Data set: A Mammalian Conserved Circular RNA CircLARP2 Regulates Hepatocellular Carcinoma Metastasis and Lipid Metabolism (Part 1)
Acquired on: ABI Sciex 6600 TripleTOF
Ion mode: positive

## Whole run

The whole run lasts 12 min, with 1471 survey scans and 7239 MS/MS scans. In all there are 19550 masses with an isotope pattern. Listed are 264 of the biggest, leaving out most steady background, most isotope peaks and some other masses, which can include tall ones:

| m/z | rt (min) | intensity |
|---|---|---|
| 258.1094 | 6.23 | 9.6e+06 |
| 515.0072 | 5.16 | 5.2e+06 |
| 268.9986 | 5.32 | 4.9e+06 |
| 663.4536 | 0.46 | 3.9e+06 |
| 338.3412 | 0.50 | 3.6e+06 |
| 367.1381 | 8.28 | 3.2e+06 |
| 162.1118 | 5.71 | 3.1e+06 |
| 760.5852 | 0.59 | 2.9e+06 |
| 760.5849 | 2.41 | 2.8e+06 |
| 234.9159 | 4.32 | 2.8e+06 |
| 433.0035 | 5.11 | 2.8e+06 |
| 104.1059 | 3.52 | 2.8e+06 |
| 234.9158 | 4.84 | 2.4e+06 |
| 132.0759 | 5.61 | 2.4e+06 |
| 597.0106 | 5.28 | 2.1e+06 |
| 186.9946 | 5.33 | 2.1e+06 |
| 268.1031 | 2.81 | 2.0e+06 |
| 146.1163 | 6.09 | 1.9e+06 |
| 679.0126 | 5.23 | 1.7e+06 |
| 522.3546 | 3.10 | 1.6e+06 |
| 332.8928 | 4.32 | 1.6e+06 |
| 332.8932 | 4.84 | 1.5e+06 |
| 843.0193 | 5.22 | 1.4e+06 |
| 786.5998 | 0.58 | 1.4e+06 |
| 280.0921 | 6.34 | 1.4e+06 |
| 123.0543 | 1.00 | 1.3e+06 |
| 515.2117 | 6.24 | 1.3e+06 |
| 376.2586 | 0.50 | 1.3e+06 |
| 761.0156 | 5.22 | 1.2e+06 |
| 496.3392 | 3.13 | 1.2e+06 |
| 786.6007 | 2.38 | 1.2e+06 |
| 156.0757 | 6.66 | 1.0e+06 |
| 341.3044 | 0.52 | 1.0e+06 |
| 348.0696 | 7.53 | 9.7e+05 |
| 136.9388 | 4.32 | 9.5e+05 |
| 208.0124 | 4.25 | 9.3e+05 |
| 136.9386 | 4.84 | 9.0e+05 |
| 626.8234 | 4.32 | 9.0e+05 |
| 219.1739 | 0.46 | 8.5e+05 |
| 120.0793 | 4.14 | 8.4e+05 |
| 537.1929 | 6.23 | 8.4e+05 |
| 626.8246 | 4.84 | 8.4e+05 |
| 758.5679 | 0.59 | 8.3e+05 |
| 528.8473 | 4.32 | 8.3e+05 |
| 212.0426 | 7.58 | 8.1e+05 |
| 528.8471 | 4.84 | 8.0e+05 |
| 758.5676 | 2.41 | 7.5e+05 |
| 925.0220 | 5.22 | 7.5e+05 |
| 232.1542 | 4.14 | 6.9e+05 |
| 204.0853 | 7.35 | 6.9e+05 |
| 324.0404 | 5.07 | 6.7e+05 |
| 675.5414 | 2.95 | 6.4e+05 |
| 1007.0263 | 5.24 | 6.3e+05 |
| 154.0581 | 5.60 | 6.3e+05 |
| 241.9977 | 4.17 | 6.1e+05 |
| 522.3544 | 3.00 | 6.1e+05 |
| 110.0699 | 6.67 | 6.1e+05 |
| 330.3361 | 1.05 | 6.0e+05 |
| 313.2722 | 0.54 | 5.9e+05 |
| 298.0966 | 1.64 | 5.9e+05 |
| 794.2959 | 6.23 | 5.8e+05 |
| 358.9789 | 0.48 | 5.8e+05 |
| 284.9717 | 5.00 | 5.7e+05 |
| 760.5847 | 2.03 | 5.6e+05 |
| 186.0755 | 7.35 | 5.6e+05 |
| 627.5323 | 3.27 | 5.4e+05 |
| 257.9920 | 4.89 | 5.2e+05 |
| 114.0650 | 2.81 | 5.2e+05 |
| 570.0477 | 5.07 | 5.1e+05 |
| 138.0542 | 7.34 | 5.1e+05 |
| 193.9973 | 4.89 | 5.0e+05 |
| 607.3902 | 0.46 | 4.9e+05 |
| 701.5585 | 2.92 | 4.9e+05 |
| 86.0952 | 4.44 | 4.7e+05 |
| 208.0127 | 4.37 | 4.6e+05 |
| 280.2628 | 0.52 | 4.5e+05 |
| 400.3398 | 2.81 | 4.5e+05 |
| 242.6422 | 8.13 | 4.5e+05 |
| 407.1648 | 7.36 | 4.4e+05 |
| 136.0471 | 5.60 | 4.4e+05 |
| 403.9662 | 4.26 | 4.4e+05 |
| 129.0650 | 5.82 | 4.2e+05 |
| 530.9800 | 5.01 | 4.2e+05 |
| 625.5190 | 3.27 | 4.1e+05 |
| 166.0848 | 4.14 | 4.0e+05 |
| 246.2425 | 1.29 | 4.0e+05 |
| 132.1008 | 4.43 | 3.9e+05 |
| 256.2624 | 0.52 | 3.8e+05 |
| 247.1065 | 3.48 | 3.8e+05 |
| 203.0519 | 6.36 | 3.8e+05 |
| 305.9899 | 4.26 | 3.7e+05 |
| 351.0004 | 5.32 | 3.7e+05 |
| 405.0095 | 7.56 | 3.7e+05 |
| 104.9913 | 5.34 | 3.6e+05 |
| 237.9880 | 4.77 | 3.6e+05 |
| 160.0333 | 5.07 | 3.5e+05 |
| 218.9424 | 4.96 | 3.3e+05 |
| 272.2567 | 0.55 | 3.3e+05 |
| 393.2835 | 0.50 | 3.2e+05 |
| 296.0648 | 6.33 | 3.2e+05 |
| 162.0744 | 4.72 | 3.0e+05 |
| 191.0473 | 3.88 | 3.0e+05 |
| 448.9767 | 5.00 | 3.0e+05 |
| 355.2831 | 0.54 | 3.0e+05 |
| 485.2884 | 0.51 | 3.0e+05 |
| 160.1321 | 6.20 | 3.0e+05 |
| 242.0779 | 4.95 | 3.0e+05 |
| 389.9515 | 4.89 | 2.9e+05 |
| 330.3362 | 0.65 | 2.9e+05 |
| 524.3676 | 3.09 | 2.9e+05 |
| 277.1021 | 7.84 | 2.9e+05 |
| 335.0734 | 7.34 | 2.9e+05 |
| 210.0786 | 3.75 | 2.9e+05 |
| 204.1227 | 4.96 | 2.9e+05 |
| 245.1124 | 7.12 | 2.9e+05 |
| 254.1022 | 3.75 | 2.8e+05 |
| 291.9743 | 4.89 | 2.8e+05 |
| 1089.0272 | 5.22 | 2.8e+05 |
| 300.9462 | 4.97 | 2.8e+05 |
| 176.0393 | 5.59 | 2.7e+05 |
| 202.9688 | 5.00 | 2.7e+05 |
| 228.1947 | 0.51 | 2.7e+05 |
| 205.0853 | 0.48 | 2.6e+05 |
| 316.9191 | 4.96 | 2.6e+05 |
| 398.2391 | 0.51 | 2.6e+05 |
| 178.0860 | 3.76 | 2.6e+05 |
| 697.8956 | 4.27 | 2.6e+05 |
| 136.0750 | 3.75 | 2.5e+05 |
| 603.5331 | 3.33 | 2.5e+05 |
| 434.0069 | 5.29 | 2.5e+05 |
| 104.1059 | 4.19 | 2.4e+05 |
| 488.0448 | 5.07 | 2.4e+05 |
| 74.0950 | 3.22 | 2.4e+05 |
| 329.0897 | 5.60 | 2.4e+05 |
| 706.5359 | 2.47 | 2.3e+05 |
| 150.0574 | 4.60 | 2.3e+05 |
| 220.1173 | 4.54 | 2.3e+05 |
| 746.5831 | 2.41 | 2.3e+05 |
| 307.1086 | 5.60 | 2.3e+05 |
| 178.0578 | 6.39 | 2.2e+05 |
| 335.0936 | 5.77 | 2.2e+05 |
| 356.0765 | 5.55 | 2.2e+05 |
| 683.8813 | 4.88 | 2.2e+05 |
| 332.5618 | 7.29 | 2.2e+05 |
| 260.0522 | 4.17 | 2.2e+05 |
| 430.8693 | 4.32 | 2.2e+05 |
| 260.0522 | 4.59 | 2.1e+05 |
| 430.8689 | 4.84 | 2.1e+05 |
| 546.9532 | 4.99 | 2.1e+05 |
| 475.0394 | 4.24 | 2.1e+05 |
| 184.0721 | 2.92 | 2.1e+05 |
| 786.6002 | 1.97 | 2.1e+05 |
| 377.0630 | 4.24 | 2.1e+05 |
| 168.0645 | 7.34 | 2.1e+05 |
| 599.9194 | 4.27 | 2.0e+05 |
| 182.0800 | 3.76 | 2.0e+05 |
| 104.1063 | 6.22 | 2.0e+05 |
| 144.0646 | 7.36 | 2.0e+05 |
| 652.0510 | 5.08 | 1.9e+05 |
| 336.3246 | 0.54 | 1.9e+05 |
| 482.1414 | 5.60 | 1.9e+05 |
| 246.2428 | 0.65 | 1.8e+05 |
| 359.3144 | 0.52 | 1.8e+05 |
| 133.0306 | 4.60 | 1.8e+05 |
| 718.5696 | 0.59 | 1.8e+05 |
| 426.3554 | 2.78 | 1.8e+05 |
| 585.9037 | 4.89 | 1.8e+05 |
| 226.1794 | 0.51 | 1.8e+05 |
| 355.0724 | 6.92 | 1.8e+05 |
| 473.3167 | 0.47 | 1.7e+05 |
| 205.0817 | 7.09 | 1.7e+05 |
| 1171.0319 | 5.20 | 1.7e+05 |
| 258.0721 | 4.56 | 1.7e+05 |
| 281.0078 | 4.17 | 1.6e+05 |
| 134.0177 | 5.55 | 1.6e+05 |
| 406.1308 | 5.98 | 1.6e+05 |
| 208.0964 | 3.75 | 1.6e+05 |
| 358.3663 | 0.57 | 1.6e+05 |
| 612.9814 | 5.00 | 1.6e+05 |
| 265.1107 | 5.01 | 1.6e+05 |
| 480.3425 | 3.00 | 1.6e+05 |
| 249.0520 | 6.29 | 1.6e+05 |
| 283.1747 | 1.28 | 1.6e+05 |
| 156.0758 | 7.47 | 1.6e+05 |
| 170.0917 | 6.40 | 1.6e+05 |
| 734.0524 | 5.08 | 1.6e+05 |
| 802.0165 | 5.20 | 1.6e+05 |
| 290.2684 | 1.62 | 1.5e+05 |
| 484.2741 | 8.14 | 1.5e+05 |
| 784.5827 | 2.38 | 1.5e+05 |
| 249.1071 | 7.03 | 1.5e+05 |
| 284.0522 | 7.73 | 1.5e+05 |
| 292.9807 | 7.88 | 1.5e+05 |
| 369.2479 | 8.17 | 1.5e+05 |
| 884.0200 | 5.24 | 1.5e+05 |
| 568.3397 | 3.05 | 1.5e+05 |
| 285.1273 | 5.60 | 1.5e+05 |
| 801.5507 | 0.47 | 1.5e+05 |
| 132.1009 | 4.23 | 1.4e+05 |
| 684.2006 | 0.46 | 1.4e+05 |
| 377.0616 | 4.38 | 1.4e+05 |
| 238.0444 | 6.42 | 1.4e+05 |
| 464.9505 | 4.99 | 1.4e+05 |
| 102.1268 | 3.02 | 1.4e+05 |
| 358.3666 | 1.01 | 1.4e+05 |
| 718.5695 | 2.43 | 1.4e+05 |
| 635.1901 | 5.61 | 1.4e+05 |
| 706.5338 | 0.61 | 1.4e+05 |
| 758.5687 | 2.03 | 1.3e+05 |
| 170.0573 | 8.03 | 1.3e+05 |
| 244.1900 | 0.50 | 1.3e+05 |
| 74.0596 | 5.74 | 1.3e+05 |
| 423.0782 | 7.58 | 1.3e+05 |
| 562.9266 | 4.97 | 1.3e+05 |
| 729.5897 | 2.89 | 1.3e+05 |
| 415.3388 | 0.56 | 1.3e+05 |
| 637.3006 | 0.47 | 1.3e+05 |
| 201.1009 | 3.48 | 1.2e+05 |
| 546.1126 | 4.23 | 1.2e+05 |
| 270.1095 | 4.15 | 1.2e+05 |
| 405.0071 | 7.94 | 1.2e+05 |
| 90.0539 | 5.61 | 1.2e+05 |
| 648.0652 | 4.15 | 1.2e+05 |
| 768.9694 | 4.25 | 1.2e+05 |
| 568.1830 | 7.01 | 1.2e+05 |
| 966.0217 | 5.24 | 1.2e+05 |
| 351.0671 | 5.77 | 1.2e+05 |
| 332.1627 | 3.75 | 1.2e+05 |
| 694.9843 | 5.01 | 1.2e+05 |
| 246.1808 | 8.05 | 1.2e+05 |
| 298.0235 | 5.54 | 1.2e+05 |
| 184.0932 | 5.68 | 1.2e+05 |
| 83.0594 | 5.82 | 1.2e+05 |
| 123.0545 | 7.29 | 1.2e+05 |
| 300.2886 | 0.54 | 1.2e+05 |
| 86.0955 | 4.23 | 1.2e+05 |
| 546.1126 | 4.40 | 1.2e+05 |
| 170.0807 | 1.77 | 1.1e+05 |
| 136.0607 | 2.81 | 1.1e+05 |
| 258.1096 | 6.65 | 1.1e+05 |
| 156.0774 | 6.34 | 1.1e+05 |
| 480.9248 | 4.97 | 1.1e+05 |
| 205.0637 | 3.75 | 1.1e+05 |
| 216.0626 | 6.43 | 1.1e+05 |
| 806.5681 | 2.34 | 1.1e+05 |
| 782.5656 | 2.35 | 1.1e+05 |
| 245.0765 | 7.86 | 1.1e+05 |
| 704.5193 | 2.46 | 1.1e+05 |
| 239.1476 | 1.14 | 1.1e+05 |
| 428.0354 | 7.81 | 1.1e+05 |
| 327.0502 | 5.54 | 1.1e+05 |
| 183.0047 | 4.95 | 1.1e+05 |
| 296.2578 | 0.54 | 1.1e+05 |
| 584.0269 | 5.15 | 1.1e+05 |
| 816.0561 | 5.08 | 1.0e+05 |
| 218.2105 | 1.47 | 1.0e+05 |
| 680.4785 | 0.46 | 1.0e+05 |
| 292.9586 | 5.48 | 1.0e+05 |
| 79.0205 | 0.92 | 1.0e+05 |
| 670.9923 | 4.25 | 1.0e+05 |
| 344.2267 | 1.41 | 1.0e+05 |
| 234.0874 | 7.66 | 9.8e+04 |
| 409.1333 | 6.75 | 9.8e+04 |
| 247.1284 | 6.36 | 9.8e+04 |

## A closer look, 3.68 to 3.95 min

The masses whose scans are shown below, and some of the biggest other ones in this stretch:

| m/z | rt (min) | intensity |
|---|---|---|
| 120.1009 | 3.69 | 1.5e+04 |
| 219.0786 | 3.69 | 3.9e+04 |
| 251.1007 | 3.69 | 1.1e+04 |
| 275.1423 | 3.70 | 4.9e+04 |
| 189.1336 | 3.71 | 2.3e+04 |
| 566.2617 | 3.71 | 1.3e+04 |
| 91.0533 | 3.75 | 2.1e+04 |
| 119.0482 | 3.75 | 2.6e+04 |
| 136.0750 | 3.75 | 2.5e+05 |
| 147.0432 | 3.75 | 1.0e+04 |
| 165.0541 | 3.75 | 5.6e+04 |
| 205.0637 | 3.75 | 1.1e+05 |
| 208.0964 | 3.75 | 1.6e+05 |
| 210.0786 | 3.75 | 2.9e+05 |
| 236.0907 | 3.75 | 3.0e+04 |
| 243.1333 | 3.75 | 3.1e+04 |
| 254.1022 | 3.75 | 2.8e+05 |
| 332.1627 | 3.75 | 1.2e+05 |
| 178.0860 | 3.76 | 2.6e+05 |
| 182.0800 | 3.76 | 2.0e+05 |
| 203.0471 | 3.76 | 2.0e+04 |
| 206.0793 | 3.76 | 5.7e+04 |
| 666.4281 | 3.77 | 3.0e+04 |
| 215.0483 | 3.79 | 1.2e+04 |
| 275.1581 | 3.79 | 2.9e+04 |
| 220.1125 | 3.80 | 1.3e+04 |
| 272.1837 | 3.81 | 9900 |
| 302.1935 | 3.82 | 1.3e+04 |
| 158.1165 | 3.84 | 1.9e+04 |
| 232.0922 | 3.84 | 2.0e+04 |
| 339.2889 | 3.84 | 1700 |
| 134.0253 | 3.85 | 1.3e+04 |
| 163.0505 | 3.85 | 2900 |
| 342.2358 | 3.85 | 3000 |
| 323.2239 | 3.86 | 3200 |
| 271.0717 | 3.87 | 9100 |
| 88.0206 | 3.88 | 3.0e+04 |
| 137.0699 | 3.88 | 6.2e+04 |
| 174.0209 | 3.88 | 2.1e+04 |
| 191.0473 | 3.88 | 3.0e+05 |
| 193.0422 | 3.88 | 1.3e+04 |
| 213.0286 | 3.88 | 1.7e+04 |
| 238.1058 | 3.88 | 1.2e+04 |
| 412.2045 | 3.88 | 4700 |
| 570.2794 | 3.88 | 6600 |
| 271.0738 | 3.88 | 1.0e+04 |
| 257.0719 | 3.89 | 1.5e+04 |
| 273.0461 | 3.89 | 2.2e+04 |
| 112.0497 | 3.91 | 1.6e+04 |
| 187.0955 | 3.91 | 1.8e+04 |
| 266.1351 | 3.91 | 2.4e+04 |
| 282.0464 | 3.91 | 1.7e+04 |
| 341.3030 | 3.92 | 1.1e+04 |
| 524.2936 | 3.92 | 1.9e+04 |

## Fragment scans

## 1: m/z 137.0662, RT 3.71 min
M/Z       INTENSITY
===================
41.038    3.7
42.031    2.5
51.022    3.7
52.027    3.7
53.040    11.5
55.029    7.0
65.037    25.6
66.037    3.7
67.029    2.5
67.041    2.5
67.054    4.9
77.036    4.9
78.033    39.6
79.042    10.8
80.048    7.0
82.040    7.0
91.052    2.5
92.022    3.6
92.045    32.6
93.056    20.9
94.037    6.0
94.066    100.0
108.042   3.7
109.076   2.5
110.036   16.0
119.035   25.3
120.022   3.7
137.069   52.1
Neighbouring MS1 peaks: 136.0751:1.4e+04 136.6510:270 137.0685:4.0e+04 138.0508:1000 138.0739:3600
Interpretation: Losses from the precursor: CH3NO to 92.045.

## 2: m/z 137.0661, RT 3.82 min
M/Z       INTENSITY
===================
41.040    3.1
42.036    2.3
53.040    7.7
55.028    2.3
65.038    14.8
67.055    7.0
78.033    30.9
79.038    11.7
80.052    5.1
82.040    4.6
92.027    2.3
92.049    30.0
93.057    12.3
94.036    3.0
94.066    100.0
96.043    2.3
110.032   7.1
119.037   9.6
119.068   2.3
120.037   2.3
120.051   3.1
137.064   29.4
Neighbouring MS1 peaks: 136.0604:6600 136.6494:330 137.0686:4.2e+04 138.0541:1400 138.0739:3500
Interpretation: Unknown.

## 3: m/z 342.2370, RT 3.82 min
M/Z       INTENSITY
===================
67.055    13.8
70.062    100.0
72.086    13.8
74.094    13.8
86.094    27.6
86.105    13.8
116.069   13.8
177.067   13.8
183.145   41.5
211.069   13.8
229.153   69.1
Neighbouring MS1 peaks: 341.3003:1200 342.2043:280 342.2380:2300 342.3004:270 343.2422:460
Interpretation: Ion formula C17H32N3O4+; adduct and structure open. A better scan would help confirm this.

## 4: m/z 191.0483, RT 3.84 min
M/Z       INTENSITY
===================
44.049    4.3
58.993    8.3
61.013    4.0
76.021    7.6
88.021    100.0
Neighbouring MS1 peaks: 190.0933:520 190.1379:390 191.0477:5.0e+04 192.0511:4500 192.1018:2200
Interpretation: Ion formula C6H11N2O3S+; adduct and structure open. Confidence 1.00. Class: Carboxylic acids and derivatives.
Peaks:
- 44.049 = C2H6N+
- 76.021 = C2H6NS+
- 88.021 = C3H6NS+

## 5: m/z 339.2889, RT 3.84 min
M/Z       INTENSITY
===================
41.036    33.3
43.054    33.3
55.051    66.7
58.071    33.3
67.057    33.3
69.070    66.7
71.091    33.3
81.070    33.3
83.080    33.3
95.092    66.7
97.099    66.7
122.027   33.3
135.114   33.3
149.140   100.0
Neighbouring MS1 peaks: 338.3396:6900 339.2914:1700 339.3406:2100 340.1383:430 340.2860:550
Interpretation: Ion formula C21H39O3+; adduct and structure open. A better scan would help confirm this. Much of the strong signal is not assigned to this ion. The spectrum may be mixed.

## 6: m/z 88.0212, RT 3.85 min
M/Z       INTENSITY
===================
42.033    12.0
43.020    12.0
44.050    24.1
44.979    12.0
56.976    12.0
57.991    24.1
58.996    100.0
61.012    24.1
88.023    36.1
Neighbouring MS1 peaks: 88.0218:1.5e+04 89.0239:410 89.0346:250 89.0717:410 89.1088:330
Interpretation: Appears at about the same time as scan 4, whose fragments include this mass, so it may be a piece formed before the scan. Going by this scan only: Ion formula C3H6NS+; adduct and structure open. May be an in-source fragment.

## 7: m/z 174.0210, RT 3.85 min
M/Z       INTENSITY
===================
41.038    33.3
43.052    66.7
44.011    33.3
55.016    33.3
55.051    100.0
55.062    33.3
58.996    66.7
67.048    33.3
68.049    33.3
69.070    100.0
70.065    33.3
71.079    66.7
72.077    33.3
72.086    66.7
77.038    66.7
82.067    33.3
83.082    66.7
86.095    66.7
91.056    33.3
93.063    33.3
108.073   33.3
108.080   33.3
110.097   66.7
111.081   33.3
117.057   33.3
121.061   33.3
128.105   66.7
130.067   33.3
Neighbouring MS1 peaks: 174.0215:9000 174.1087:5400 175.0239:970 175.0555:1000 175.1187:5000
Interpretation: Ion formula probably C6H8NO3S+. Another ion of the same compound would help confirm this. Much of the strong signal is not assigned to this ion.

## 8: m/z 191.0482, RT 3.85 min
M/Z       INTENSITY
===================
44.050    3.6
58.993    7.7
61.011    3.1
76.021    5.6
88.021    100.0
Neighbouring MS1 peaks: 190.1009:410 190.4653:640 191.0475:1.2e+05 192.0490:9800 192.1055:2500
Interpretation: Ion formula C6H11N2O3S+; adduct and structure open. Confidence 1.00. Class: Carboxylic acids and derivatives.
Peaks:
- 76.021 = C2H6NS+
- 88.021 = C3H6NS+

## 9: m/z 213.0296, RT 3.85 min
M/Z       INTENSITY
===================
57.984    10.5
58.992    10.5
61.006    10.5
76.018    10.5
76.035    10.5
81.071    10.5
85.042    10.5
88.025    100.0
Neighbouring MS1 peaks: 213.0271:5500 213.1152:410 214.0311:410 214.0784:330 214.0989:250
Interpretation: Ion formula C6H10N2NaO3S+; adduct and structure open. Another ion of the same compound would help confirm this.

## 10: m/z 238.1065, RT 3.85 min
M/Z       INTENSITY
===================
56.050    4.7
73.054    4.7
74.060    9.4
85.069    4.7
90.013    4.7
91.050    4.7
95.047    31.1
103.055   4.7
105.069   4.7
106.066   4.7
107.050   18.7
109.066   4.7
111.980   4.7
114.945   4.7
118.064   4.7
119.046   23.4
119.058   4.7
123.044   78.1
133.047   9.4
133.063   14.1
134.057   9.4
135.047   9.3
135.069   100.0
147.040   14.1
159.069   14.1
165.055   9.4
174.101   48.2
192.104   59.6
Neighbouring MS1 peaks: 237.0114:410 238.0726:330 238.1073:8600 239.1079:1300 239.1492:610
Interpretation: Ion formula C12H16NO4+; adduct and structure open. Much of the strong signal is not assigned to this ion.

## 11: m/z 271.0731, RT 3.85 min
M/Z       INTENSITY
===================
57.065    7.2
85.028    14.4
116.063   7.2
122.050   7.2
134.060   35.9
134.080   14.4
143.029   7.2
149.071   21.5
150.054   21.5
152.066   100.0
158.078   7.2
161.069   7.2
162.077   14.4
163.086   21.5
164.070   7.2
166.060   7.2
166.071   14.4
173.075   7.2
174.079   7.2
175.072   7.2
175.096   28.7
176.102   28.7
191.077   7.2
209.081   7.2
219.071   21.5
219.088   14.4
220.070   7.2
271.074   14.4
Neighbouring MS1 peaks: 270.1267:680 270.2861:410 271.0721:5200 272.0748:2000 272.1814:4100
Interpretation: Not annotated.

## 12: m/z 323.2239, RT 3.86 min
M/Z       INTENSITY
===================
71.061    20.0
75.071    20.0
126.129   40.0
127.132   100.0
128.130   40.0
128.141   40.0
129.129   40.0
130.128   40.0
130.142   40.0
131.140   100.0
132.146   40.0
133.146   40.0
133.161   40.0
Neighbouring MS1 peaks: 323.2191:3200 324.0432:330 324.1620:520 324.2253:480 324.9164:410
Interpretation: By mass alone: 133.146 C5H17N4+, 71.061 C3H7N2+.

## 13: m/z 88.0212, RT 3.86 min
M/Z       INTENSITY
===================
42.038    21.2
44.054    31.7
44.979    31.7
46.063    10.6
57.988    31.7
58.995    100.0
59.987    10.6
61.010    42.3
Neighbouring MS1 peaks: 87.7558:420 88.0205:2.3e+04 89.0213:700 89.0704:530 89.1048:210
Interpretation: Elutes with scan 4, whose fragments include this mass, so it may be a piece formed before the scan. Going by this scan only: Ion formula C3H6NS+; adduct and structure open. May be an in-source fragment. Confidence 0.97.
Peaks:
- 44.979 = CHS+ (loss of C2H5N)
- 58.995 = C2H3S+ (loss of CH3N)
- 61.010 = C2H5S+ (loss of HCN)

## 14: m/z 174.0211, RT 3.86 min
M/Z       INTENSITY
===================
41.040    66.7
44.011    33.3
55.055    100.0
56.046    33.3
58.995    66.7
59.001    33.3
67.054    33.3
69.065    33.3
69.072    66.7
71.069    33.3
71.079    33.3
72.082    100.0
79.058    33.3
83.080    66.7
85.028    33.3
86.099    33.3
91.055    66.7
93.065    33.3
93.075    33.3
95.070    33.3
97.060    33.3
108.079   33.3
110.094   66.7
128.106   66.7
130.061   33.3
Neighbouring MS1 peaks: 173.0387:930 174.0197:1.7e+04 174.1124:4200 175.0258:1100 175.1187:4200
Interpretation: Ion formula probably C6H8NO3S+. Another ion of the same compound would help confirm this. Much of the strong signal is not assigned to this ion.

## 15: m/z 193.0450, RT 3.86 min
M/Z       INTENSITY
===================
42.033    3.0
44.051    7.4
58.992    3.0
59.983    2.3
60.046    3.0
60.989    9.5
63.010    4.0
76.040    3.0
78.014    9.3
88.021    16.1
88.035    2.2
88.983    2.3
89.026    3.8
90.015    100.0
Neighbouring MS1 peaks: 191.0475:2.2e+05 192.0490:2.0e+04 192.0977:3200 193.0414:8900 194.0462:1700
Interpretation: Ion formula C6H11N2O3S+; adduct and structure open. The selected precursor is its M+2 isotope peak.

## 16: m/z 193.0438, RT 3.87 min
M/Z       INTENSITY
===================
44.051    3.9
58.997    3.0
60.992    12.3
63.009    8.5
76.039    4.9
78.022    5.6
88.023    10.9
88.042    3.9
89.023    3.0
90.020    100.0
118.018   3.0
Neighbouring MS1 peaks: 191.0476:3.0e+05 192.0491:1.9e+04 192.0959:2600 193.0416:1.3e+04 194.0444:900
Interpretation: Tentative formulas, best first: C5H9N2O6+ 0.27; C9H9N2OS+ 0.09.

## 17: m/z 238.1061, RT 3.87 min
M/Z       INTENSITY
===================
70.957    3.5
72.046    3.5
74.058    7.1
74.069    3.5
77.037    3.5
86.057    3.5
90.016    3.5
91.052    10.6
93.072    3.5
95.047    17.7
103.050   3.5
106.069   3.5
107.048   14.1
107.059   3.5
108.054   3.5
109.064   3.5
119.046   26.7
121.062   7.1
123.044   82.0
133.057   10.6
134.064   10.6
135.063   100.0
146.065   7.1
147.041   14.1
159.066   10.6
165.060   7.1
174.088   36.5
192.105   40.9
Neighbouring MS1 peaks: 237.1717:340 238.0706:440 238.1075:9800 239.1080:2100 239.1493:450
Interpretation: Ion formula C12H16NO4+; adduct and structure open. Much of the strong signal is not assigned to this ion.

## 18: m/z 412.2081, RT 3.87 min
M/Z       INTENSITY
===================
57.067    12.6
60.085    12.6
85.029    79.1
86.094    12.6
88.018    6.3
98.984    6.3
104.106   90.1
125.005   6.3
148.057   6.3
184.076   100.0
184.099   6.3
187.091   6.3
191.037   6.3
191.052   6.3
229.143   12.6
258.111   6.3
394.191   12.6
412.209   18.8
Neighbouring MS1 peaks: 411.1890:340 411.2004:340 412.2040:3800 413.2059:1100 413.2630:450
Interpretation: Likely formula C17H34NO8P ([M+H]+, ion C17H35NO8P+). Confidence 0.90. Class: Glycerophospholipids.
Peaks:
- 85.029 = C4H5O2+
- 98.984 = H4O4P+
- 104.106 = C5H14NO+
- 184.076 = C12H10NO+
- 229.143 = C12H21O4+
- 258.111 = C8H21NO6P+
- 412.209 = precursor

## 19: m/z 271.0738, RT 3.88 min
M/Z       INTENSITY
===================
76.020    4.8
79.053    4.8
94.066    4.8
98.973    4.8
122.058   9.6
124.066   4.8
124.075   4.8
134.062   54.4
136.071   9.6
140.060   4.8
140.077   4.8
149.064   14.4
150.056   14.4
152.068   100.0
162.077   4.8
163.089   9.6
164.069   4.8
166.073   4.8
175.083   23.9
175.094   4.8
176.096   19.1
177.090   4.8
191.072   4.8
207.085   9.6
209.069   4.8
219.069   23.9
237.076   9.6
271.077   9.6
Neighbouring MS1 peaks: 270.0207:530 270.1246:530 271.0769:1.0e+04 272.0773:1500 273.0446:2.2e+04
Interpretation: Ion formula C11H15N2O4S+; adduct and structure open. A better scan would help confirm this.

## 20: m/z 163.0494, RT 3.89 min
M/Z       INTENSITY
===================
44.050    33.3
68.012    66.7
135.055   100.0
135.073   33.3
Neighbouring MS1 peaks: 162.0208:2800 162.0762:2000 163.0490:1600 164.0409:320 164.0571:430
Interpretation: Ion formula probably C8H7N2O2+. Confidence 0.52.
Ranked candidates for C8H6N2O2 [M+H]+:
- 1H-Benzimidazole-2-carboxylic acid, O=C(O)c1nc2ccccc2[nH]1, p=29%
- other, p=71%
Peaks:
- 68.012 = C3H2NO+ (loss of C5H5NO)
- 135.055 = C7H7N2O+ (loss of CO)

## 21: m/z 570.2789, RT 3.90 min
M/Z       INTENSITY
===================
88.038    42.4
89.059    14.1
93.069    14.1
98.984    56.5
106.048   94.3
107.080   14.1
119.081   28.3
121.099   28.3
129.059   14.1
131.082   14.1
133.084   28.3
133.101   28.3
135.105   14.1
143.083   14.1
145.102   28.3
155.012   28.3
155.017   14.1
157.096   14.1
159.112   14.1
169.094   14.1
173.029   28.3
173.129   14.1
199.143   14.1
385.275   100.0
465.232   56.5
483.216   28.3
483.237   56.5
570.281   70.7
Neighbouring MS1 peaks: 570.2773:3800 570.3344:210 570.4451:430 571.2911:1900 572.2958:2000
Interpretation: Probably LPS 22:6, C28H44NO9P, as [M+H]+.

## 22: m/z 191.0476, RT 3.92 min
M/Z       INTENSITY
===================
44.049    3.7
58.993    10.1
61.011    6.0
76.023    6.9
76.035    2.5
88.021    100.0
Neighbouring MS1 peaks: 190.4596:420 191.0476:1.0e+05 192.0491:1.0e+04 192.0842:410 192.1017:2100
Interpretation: Likely formula C6H10N2O3S ([M+H]+, ion C6H11N2O3S+). Confidence 0.98. Class: Carboxylic acids and derivatives.
Ranked candidates for C6H10N2O3S [M+H]+:
- 2-[[(4R)-1,3-thiazolidine-4-carbonyl]amino]acetic acid, O=C(O)CNC(=O)C1CSCN1 (in silico), p=22%
- other, p=78%
Peaks:
- 61.011 = C2H5S+
- 76.023 = C2H6NS+
- 88.021 = C3H6NS+

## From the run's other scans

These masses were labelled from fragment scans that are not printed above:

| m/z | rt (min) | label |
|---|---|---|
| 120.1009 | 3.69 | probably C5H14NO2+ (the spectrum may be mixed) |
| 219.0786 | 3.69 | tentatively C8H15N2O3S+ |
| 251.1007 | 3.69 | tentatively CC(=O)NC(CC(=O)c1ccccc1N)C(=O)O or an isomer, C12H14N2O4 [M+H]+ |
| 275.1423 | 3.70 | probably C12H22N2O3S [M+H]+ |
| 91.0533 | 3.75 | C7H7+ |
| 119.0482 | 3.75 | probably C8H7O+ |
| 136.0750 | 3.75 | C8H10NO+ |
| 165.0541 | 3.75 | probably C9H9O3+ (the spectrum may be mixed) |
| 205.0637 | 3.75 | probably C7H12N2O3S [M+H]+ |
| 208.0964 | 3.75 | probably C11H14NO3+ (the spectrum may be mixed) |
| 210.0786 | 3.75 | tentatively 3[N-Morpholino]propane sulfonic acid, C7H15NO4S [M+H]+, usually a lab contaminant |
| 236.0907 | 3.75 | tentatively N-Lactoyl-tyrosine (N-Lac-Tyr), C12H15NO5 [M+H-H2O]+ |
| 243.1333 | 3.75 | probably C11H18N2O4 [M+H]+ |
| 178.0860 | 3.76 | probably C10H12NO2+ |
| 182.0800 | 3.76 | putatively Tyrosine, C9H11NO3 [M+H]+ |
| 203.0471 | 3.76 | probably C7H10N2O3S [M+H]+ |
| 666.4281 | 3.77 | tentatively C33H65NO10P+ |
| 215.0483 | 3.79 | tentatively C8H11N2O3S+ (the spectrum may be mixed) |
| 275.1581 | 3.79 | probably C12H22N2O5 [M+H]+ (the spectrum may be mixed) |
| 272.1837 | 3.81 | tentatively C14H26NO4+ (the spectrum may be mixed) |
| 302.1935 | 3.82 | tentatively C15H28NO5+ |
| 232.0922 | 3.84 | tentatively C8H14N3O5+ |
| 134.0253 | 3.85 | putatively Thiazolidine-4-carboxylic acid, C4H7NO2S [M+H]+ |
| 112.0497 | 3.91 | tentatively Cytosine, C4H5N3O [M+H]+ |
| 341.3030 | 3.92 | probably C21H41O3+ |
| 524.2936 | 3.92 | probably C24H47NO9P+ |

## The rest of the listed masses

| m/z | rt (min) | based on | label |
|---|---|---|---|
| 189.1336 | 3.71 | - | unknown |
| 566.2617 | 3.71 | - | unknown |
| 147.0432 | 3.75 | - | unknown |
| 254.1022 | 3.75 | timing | probably [M+H]+ of the molecule that gives 236.0907 (tentatively N-Lactoyl-tyrosine (N-Lac-Tyr)) |
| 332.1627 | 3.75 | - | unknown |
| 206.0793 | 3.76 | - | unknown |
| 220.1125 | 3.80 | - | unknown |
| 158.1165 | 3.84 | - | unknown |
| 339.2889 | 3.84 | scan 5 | probably C21H39O3+ (the spectrum may be mixed) |
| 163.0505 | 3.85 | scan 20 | tentatively C8H7N2O2+ |
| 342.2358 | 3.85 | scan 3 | probably C17H32N3O4+ |
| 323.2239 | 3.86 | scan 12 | unknown |
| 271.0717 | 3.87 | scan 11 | unknown |
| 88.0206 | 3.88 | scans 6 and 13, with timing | C3H6NS+, probably an in-source fragment of the molecule that gives 191.0473 (C6H10N2O3S) |
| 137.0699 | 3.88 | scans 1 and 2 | unknown |
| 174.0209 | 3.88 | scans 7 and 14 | tentatively C6H8NO3S+ (the spectrum may be mixed) |
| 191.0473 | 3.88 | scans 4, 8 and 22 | probably C6H10N2O3S [M+H]+ |
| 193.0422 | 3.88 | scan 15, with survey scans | probably an isotope peak of 191.0473 |
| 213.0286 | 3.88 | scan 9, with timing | probably [M+Na]+ of the molecule that gives 191.0473 (C6H10N2O3S) |
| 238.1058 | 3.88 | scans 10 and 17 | probably C12H16NO4+ (the spectrum may be mixed) |
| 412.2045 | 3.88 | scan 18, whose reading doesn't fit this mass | unknown |
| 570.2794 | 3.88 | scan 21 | likely LPS 22:6, C28H44NO9P [M+H]+ |
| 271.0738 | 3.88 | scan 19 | probably C11H15N2O4S+ |
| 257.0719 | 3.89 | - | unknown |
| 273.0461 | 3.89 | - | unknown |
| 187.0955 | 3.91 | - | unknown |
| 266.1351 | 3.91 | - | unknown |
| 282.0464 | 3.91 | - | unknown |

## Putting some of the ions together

- At 3.75 min, 2 masses probably come from one molecule, tentatively N-Lactoyl-tyrosine (N-Lac-Tyr) (C12H15NO5): 236.0907 [M+H-H2O]+ and 254.1022 [M+H]+.
- At 3.88 min, 3 masses probably come from one molecule, C6H10N2O3S: 191.0473 [M+H]+, 213.0286 [M+Na]+ and 88.0206 fragment.